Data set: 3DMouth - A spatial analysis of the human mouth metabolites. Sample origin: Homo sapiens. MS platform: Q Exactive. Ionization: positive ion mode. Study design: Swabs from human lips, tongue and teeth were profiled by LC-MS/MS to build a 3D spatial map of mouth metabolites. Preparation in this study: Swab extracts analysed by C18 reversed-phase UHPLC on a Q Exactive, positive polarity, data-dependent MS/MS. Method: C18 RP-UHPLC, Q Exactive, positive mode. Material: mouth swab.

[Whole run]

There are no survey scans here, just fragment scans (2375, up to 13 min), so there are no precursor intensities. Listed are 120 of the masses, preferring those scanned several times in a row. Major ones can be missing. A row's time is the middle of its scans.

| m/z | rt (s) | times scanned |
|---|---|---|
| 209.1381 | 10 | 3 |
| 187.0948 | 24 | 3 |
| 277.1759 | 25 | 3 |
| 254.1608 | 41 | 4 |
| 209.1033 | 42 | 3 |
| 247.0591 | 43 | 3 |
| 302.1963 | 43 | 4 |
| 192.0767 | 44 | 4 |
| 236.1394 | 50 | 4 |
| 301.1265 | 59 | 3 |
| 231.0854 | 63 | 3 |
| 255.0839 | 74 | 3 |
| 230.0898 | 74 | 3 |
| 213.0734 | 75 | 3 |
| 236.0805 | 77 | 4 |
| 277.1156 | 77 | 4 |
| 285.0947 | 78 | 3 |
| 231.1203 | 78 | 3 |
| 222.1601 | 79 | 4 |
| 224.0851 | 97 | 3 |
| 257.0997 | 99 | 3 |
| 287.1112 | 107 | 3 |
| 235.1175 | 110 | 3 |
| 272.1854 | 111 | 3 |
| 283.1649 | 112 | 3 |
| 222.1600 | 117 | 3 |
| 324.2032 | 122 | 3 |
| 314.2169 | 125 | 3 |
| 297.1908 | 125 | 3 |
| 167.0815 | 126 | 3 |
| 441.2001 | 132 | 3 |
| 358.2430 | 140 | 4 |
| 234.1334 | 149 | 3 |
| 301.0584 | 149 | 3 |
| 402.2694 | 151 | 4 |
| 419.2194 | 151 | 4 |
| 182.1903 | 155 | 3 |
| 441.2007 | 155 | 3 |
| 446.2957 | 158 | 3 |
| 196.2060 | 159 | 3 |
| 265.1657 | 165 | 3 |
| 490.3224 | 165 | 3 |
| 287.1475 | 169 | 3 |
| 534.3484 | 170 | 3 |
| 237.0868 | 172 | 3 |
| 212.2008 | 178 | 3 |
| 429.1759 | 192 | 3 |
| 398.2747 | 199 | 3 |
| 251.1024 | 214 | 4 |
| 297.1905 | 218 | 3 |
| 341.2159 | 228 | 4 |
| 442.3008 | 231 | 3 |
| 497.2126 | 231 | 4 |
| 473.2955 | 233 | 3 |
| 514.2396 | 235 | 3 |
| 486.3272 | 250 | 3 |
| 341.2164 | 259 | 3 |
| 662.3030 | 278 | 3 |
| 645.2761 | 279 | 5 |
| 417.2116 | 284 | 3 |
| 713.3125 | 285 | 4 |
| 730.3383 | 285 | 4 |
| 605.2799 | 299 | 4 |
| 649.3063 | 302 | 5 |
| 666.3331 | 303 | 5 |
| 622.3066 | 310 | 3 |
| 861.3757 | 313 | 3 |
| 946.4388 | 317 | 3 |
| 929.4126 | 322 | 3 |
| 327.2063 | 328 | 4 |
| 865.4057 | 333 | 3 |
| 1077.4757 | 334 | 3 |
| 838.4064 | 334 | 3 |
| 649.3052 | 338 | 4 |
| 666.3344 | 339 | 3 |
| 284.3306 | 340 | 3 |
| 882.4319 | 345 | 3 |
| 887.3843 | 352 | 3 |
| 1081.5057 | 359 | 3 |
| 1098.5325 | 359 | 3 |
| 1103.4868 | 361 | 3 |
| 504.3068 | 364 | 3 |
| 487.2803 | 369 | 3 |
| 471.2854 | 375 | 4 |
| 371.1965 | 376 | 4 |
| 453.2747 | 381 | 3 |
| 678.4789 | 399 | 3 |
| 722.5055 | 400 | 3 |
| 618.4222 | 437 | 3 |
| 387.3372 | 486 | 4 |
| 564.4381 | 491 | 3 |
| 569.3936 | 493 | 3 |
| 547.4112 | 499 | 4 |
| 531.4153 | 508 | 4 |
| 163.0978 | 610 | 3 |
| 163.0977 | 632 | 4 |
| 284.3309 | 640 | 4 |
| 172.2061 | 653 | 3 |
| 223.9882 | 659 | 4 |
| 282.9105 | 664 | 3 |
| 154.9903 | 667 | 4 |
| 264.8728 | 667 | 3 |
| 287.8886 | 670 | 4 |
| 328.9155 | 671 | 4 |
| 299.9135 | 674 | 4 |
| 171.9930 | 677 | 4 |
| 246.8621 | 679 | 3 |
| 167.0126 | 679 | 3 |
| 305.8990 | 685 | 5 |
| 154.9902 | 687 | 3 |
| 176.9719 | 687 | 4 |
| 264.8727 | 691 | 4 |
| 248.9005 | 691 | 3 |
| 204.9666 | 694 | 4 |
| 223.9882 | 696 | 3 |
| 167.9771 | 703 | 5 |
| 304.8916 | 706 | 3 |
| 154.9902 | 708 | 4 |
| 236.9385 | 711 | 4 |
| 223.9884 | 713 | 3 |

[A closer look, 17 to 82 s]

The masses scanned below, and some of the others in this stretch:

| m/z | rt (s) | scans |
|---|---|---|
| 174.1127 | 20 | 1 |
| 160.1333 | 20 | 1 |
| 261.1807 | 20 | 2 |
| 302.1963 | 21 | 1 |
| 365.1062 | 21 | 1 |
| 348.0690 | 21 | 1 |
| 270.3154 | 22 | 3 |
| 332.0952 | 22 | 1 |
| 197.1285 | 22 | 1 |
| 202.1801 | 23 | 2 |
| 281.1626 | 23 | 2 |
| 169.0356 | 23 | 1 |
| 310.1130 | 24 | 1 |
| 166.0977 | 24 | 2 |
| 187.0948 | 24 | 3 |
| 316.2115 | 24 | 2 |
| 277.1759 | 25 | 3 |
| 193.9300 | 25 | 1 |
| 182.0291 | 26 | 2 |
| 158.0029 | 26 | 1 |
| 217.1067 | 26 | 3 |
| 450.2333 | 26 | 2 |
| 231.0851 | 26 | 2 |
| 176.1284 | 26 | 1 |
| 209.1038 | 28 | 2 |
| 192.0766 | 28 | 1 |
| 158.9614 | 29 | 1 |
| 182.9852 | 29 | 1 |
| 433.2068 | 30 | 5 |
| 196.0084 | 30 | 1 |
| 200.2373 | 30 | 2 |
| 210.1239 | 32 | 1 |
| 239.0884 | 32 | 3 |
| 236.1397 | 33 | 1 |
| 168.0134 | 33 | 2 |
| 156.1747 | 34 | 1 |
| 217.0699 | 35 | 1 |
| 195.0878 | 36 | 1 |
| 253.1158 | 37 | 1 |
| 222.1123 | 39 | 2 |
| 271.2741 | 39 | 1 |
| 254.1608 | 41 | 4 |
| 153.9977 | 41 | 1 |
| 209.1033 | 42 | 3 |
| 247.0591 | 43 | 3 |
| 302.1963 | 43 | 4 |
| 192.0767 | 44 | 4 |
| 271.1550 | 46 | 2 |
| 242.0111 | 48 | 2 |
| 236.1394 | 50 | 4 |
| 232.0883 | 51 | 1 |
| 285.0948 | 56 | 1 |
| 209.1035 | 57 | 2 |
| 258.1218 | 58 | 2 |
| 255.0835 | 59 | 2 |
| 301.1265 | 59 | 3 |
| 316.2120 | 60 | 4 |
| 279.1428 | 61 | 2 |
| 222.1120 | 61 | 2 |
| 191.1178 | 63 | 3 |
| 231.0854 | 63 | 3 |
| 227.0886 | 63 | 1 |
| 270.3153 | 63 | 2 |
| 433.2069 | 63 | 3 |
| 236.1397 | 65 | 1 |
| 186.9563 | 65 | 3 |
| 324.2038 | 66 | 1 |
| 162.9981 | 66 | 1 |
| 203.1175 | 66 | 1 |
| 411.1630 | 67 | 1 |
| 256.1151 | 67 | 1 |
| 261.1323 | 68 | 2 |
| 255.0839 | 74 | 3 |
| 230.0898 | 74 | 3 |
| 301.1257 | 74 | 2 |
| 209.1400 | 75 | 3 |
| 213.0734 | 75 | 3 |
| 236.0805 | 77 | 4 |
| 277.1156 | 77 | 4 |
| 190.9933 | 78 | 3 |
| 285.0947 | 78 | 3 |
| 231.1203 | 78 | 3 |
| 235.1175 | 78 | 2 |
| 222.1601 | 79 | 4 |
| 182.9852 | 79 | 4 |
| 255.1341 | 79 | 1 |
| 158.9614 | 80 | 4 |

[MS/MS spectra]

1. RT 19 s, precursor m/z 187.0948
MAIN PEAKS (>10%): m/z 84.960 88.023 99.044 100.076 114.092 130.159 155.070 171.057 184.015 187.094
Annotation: No annotation.

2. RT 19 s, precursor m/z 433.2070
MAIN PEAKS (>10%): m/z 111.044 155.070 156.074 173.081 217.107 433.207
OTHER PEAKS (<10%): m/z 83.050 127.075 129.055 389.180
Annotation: [M+H]+ of C20H32O10; best candidate, uncertain: 1,4,7,14,17,20-hexaoxacyclohexacosane-8,13,21,26-tetrone, O=C1CCCCC(=O)OCCOCCOC(=O)CCCCC(=O)OCCOCCO1. Likely class: Carboxylic acids and derivatives.
Annotated peaks: 83.050 C5H7O+ | 111.044 C6H7O2+ | 127.075 C7H11O2+ | 129.055 C6H9O3+ | 173.081 C8H13O4+ | 217.107 C10H17O5+ | 389.180 C18H29O9+ (C2H4O lost) | 433.207 C20H33O10+ precursor
Ranked candidates for C20H32O10 [M+H]+: 1,4,7,14,17,20-hexaoxacyclohexacosane-8,13,21,26-tetrone, O=C1CCCCC(=O)OCCOCCOC(=O)CCCCC(=O)OCCOCCO1 0.67 | other 0.33

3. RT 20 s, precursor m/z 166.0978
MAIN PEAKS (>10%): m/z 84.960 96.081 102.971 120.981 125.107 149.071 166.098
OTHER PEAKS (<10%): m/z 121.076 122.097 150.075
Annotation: Likely formula C8H11N3O ([M+H]+, ion C8H12N3O+). Some main peaks are unassigned, so the spectrum may be mixed.

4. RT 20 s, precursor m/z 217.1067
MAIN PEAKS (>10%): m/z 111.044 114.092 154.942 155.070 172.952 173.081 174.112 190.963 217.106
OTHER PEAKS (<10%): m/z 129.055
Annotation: Best ion formula, uncertain: C10H17O5+. May be an in-source fragment. Some main peaks are unassigned, so the spectrum may be mixed.

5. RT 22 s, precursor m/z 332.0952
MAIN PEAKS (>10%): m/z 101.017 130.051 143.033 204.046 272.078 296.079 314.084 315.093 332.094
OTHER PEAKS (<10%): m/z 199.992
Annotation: [M+Na]+ of C11H19NO9; best candidate, uncertain: N-acetylneuraminate, CC(=O)NC1C(O)CC(O)(C(=O)O)OC1C(O)C(O)CO.
Annotated peaks: 130.051 C5H8NO3+ | 272.078 C11H14NO7+ | 314.084 C11H17NNaO8+ (H2O lost) | 332.094 C11H19NNaO9+ precursor
Ranked candidates for C11H19NO9 [M+Na]+: N-acetylneuraminate, CC(=O)NC1C(O)CC(O)(C(=O)O)OC1C(O)C(O)CO 0.57 | Aceneuramic acid, CC(=O)NC(C(O)CC(=O)C(=O)O)C(O)C(O)C(O)CO 0.17 | O=CCNC(C(O)CC(=O)C(=O)O)C(O)C(O)C(O)CO 0.03 | CC(=O)NC1CC(O)(C(=O)O)OC(C(O)C(O)CO)C1O 0.03 | other 0.20

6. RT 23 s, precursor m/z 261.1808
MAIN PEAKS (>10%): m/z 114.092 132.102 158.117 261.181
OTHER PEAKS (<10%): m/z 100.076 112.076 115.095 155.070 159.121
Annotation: Best ion formula, uncertain: C12H25N2O4+.
Annotated peaks: 100.076 C5H10NO+ | 112.076 C6H10NO+ | 114.092 C6H12NO+ | 132.102 C6H14NO2+ | 158.117 C8H16NO2+ | 261.181 C12H25N2O4+ precursor

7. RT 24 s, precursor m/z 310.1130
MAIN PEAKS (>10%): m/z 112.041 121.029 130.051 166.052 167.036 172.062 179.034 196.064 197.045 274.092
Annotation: Appears at about the same time as scan 5, and together they fit one molecule, C11H19NO9, as [M+Na]+ there and [M+H]+ here. [M+H]+ of C11H19NO9; best candidate, uncertain: N-acetylneuraminate, CC(=O)NC1C(O)CC(O)(C(=O)O)OC1C(O)C(O)CO. Likely class: Organooxygen compounds.
Annotated peaks: 112.041 C5H6NO2+ | 121.029 C7H5O2+ | 130.051 C5H8NO3+ | 172.062 C7H10NO4+ | 179.034 C9H7O4+ | 197.045 C9H9O5+ | 274.092 C11H16NO7+ (2 H2O lost)
Ranked candidates for C11H19NO9 [M+H]+: N-acetylneuraminate, CC(=O)NC1C(O)CC(O)(C(=O)O)OC1C(O)C(O)CO 0.55 | Aceneuramic acid, CC(=O)NC(C(O)CC(=O)C(=O)O)C(O)C(O)C(O)CO 0.06 | CC(=O)NC1C(O)CC(O)(C(=O)O)OC(CO)C(O)C1O 0.05 | other 0.34

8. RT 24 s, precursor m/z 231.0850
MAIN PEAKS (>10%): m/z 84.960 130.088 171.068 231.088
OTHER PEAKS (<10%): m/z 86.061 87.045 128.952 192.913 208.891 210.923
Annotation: Best ion formula, uncertain: C9H12N4NaO2+. This ion alone may not settle the call.

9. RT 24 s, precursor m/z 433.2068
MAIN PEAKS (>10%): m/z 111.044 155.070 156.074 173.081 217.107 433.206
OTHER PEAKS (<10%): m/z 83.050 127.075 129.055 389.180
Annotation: [M+H]+ of C20H32O10; best candidate, uncertain: 1,4,7,14,17,20-hexaoxacyclohexacosane-8,13,21,26-tetrone, O=C1CCCCC(=O)OCCOCCOC(=O)CCCCC(=O)OCCOCCO1. Likely class: Carboxylic acids and derivatives.
Annotated peaks: 83.050 C5H7O+ | 111.044 C6H7O2+ | 127.075 C7H11O2+ | 129.055 C6H9O3+ | 173.081 C8H13O4+ | 217.107 C10H17O5+ | 389.180 C18H29O9+ (C2H4O lost) | 433.206 C20H33O10+ precursor
Ranked candidates for C20H32O10 [M+H]+: 1,4,7,14,17,20-hexaoxacyclohexacosane-8,13,21,26-tetrone, O=C1CCCCC(=O)OCCOCCOC(=O)CCCCC(=O)OCCOCCO1 0.67 | other 0.33

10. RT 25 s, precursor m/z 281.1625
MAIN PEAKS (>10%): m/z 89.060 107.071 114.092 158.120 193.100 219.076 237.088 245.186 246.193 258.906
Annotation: Neutral losses: HCl to 245.186. Small ions: 107.071 C4H11O3+, 89.060 C4H9O2+.

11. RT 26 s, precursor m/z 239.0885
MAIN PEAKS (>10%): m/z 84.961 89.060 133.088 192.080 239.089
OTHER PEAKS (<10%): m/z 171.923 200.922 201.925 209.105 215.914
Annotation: Composition C10H16NaO5+; not identified further. This ion alone may not settle the call.

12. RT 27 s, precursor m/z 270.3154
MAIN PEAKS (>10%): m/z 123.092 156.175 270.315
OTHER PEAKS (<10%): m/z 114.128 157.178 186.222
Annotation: Best ion formula, uncertain: C18H40N+.
Annotated peaks: 114.128 C7H16N+ | 156.175 C10H22N+ | 186.222 C12H28N+ (C6H12 lost) | 270.315 C18H40N+ precursor
Ranked candidates for C18H40N [M]+: dihexyl(dipropyl)azanium, CCCCCC[N+](CCC)(CCC)CCCCCC 0.27 | other 0.73

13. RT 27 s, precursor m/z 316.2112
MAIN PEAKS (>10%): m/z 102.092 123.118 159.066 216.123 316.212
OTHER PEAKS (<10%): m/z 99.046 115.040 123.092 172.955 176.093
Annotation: [M+H]+ of C16H29NO5; best candidate, uncertain: COC(=O)CCC(=O)OCCN1C(C)(C)CC(O)CC1(C)C. Likely class: Fatty Acyls.
Annotated peaks: 102.092 C5H12NO+ | 115.040 C5H7O3+ | 123.118 C9H15+ | 159.066 C7H11O4+ | 176.093 C7H14NO4+ | 216.123 C10H18NO4+ | 316.212 C16H30NO5+ precursor
Ranked candidates for C16H29NO5 [M+H]+: COC(=O)CCC(=O)OCCN1C(C)(C)CC(O)CC1(C)C 0.61 | C=C(CC(=O)OC)OOCCN1C(C)(C)CC(O)CC1(C)C 0.07 | COC(=O)CCC(=O)OCCN1C(C)(C)CCC(O)C1(C)C 0.05 | other 0.27

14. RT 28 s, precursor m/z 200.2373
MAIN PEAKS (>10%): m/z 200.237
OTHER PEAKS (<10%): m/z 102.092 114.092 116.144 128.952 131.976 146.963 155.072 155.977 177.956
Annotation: Composition C13H30N+; not identified further. This scan alone may not settle the call.

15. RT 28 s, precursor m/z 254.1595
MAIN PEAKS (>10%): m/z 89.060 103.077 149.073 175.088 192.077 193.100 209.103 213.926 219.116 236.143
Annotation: Neutral losses: C2H7N to 209.103. Small ions: 103.077 C5H11O2+, 89.060 C4H9O2+.

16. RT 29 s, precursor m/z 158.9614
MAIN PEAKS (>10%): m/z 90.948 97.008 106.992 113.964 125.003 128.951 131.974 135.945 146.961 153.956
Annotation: Likely salt cluster ion.

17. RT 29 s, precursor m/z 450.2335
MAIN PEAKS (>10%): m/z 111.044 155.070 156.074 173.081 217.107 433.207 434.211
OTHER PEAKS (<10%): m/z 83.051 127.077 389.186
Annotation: [M+NH4]+ of C20H32O10, probably 1,4,7,14,17,20-hexaoxacyclohexacosane-8,13,21,26-tetrone, O=C1CCCCC(=O)OCCOCCOC(=O)CCCCC(=O)OCCOCCO1. Likely class: Carboxylic acids and derivatives.
Annotated peaks: 83.051 C5H7O+ | 111.044 C6H7O2+ | 127.077 C7H11O2+ | 173.081 C8H13O4+ | 217.107 C10H17O5+ | 433.207 C20H33O10+ (NH3 lost)
Ranked candidates for C20H32O10 [M+NH4]+: 1,4,7,14,17,20-hexaoxacyclohexacosane-8,13,21,26-tetrone, O=C1CCCCC(=O)OCCOCCOC(=O)CCCCC(=O)OCCOCCO1 0.74 | other 0.26

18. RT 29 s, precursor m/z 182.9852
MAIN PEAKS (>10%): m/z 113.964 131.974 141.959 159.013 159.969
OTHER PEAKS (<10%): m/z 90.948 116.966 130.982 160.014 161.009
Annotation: Likely inorganic or metal-containing ion.

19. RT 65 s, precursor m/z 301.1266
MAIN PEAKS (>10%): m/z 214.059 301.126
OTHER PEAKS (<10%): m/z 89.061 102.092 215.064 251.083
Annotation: Likely formula C13H18N4O3 ([M+Na]+, ion C13H18N4NaO3+). This ion alone may not settle the call.
Annotated peaks: 102.092 C5H12NO+ | 214.059 C9H9N3NaO2+ (C4H9NO lost) | 301.126 C13H18N4NaO3+ precursor

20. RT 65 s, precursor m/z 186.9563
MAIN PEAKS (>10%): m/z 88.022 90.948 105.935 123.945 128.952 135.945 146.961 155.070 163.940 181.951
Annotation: Likely inorganic or metal-containing ion.

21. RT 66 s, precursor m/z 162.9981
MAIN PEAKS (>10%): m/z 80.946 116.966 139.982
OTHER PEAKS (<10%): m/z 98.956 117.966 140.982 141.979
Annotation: Likely inorganic or metal-containing ion.

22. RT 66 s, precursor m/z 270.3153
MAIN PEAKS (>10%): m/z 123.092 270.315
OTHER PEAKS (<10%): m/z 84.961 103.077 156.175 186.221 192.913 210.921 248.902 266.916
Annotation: Composition C18H40N+; not identified further. This scan alone may not settle the call.

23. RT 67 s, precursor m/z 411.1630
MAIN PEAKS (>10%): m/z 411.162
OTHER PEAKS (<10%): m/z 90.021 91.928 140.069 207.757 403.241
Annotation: Composition C18H28NaO9+; not identified further. This ion alone may not settle the call.

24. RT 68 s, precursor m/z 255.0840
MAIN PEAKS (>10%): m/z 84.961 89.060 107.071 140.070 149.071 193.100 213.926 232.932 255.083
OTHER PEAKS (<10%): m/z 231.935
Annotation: Small ions: 107.071 C4H11O3+, 89.060 C4H9O2+.

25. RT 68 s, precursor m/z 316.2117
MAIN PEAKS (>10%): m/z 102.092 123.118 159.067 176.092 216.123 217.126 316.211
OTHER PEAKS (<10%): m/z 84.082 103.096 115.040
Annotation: [M+H]+ of C16H29NO5; best candidate, uncertain: COC(=O)CCC(=O)OCCN1C(C)(C)CC(O)CC1(C)C.
Annotated peaks: 84.082 C5H10N+ | 102.092 C5H12NO+ | 115.040 C5H7O3+ | 123.118 C9H15+ | 176.092 C7H14NO4+ | 216.123 C10H18NO4+ | 316.211 C16H30NO5+ precursor
Ranked candidates for C16H29NO5 [M+H]+: COC(=O)CCC(=O)OCCN1C(C)(C)CC(O)CC1(C)C 0.63 | C=C(CC(=O)OC)OOCCN1C(C)(C)CC(O)CC1(C)C 0.06 | COC(=O)CCC(=O)OCCN1C(C)(C)CCC(O)C1(C)C 0.03 | other 0.28

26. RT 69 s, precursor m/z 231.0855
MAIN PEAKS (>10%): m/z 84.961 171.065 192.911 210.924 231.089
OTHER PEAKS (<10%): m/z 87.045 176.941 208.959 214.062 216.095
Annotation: Neutral losses: C2H4O2 to 171.065. Small ions: 87.045 C4H7O2+.

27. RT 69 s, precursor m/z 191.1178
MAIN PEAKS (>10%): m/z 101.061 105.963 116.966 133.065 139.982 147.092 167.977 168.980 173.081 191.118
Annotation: Best ion formula, uncertain: C11H15N2O+. This scan alone may not settle the call. Some main peaks are unassigned, so the spectrum may be mixed.

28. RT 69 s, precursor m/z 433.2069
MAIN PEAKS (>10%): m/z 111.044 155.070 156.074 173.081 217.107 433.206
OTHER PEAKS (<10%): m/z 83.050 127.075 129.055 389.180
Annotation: [M+H]+ of C20H32O10; best candidate, uncertain: 1,4,7,14,17,20-hexaoxacyclohexacosane-8,13,21,26-tetrone, O=C1CCCCC(=O)OCCOCCOC(=O)CCCCC(=O)OCCOCCO1. Likely class: Carboxylic acids and derivatives.
Annotated peaks: 83.050 C5H7O+ | 111.044 C6H7O2+ | 127.075 C7H11O2+ | 129.055 C6H9O3+ | 173.081 C8H13O4+ | 217.107 C10H17O5+ | 389.180 C18H29O9+ (C2H4O lost) | 433.206 C20H33O10+ precursor
Ranked candidates for C20H32O10 [M+H]+: 1,4,7,14,17,20-hexaoxacyclohexacosane-8,13,21,26-tetrone, O=C1CCCCC(=O)OCCOCCOC(=O)CCCCC(=O)OCCOCCO1 0.67 | other 0.33

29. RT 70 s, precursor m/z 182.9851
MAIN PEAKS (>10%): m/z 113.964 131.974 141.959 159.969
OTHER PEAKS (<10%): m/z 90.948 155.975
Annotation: Likely inorganic or metal-containing ion.

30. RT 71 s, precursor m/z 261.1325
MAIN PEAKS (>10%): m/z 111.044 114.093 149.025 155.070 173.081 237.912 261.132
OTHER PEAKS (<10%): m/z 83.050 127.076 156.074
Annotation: Likely magnesium adduct ion: MgC12H19N3O2+.

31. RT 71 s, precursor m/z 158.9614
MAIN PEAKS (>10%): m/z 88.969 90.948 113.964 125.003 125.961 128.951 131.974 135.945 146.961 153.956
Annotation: Likely salt cluster ion.

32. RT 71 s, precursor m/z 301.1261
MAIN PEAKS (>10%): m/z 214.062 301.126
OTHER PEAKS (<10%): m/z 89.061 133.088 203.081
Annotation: Likely formula C13H18N4O3 ([M+Na]+, ion C13H18N4NaO3+). This ion alone may not settle the call.
Annotated peaks: 214.062 C11H8N3O2+ | 301.126 C13H18N4NaO3+ precursor

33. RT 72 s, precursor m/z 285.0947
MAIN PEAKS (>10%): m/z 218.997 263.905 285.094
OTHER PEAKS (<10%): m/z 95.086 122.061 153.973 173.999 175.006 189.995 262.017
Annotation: Best ion formula, uncertain: C11H18NaO7+. This ion alone may not settle the call.

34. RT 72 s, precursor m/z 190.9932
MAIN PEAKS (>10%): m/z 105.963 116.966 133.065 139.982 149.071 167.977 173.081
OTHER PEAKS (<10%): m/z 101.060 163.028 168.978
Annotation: Likely inorganic or metal-containing ion.

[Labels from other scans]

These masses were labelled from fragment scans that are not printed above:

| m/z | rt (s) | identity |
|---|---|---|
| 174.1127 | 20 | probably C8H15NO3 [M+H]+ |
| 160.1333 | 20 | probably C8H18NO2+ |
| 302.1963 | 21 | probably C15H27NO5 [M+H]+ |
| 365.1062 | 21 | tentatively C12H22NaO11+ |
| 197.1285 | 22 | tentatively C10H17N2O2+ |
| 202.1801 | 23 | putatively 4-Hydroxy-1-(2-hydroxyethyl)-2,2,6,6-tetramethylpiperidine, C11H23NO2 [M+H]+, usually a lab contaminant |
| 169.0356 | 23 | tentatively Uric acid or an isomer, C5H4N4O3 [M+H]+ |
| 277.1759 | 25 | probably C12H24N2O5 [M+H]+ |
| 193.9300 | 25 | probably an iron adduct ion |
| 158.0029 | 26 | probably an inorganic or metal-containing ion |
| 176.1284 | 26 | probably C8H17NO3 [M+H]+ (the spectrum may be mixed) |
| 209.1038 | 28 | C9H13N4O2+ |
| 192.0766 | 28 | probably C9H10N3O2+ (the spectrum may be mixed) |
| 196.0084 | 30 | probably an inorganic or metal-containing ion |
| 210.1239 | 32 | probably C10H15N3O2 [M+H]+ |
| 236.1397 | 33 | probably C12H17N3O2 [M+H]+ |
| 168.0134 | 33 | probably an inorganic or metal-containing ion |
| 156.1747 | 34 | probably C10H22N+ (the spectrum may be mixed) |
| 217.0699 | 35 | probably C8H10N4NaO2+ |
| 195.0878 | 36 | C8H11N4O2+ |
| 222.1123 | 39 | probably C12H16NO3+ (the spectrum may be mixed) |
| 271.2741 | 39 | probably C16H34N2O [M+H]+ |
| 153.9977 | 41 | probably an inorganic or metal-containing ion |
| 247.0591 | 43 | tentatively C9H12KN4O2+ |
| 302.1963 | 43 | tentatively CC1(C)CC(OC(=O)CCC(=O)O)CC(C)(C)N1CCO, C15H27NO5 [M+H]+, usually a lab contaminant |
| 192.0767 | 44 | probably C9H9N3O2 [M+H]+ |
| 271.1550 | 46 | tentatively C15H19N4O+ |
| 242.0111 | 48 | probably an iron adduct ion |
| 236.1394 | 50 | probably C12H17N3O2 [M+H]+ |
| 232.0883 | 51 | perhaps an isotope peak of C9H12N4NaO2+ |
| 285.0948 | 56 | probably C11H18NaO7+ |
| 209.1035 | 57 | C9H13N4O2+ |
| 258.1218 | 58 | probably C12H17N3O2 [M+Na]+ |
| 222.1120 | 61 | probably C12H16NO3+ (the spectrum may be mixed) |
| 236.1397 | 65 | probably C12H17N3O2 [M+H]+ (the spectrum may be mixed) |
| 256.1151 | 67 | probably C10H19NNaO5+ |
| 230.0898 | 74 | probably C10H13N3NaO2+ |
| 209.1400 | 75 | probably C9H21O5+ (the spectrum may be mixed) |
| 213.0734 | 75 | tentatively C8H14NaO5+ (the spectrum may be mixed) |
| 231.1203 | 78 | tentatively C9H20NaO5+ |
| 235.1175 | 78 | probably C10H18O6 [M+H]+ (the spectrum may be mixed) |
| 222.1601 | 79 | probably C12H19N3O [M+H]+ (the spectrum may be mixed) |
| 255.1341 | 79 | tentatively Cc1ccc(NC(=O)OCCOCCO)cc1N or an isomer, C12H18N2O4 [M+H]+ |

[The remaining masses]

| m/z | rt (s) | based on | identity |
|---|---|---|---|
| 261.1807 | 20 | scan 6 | tentatively C12H25N2O4+ |
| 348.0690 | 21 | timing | probably [M+K]+ of the molecule that gives 310.1130 (tentatively N-acetylneuraminate) |
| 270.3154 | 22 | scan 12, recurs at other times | tentatively C18H40N+ (perhaps background, or a peak's tail) |
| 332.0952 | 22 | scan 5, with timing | probably [M+Na]+ of the molecule that gives 310.1130 (tentatively N-acetylneuraminate) |
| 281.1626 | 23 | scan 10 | not assigned |
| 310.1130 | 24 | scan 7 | tentatively N-acetylneuraminate, C11H19NO9 [M+H]+ |
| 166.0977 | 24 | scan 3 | probably C8H11N3O [M+H]+ (the spectrum may be mixed) |
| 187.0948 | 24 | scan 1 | not assigned |
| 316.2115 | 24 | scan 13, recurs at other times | tentatively COC(=O)CCC(=O)OCCN1C(C)(C)CC(O)CC1(C)C, C16H29NO5 [M+H]+, usually a lab contaminant (perhaps background, or a peak's tail) |
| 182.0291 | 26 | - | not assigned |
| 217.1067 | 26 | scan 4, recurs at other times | tentatively C10H17O5+ (the spectrum may be mixed) (perhaps background, or a peak's tail) |
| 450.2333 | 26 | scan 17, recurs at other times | likely 1,4,7,14,17,20-hexaoxacyclohexacosane-8,13,21,26-tetrone, C20H32O10 [M+NH4]+, usually a lab contaminant (perhaps background, or a peak's tail) |
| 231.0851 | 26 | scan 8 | tentatively C9H12N4NaO2+ |
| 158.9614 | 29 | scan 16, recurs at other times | probably a salt cluster ion (perhaps background, or a peak's tail) |
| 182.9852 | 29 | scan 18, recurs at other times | probably an inorganic or metal-containing ion (perhaps background, or a peak's tail) |
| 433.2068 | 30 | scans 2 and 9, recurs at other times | tentatively 1,4,7,14,17,20-hexaoxacyclohexacosane-8,13,21,26-tetrone, C20H32O10 [M+H]+, usually a lab contaminant (perhaps background, or a peak's tail) |
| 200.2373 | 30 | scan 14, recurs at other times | probably C13H30N+ (perhaps background, or a peak's tail) |
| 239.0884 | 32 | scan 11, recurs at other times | probably C10H16NaO5+ (perhaps background, or a peak's tail) |
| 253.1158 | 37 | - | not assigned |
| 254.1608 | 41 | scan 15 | not assigned |
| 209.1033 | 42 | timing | probably [M+NH4]+ of the molecule that gives 192.0767 (C9H9N3O2) |
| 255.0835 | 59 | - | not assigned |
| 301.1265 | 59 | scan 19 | probably C13H18N4O3 [M+Na]+ |
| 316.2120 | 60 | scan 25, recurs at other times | tentatively COC(=O)CCC(=O)OCCN1C(C)(C)CC(O)CC1(C)C, C16H29NO5 [M+H]+, usually a lab contaminant (perhaps background, or a peak's tail) |
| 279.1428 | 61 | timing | probably [M+H]+ of the molecule that gives 301.1265 (C13H18N4O3) |
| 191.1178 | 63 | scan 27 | tentatively C11H15N2O+ (the spectrum may be mixed) |
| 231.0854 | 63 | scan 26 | not assigned |
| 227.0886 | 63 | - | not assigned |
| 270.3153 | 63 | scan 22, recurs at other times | probably C18H40N+ (perhaps background, or a peak's tail) |
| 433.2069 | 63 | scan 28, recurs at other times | tentatively 1,4,7,14,17,20-hexaoxacyclohexacosane-8,13,21,26-tetrone, C20H32O10 [M+H]+, usually a lab contaminant (perhaps background, or a peak's tail) |
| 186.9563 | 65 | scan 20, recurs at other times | probably an inorganic or metal-containing ion (perhaps background, or a peak's tail) |
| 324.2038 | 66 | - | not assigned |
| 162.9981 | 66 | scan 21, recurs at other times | probably an inorganic or metal-containing ion (perhaps background, or a peak's tail) |
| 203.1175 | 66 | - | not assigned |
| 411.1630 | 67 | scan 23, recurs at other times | probably C18H28NaO9+ (perhaps background, or a peak's tail) |
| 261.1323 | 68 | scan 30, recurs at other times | probably a magnesium adduct ion (perhaps background, or a peak's tail) |
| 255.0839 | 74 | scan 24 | not assigned |
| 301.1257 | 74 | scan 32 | probably C13H18N4O3 [M+Na]+ |
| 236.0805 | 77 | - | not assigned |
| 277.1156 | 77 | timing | probably [M+Na]+ of the molecule that gives 255.1341 (tentatively Cc1ccc(NC(=O)OCCOCCO)cc1N or an isomer) |
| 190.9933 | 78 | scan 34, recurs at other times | probably an inorganic or metal-containing ion (perhaps background, or a peak's tail) |
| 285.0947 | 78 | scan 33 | tentatively C11H18NaO7+ |
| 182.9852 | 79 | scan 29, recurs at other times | probably an inorganic or metal-containing ion (perhaps background, or a peak's tail) |
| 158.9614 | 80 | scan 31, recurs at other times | probably a salt cluster ion (perhaps background, or a peak's tail) |

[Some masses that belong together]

- At 24 s, 3 masses probably come from one molecule, tentatively N-acetylneuraminate (C11H19NO9): 310.1130 [M+H]+, 332.0952 [M+Na]+ and 348.0690 [M+K]+.
- At 44 s, 2 masses probably come from one molecule, C9H9N3O2: 192.0767 [M+H]+ and 209.1033 [M+NH4]+.
- At 59 s, 2 masses probably come from one molecule, C13H18N4O3: 301.1265 [M+Na]+ and 279.1428 [M+H]+.
- At 79 s, 2 masses probably come from one molecule, tentatively Cc1ccc(NC(=O)OCCOCCO)cc1N or an isomer (C12H18N2O4): 255.1341 [M+H]+ and 277.1156 [M+Na]+.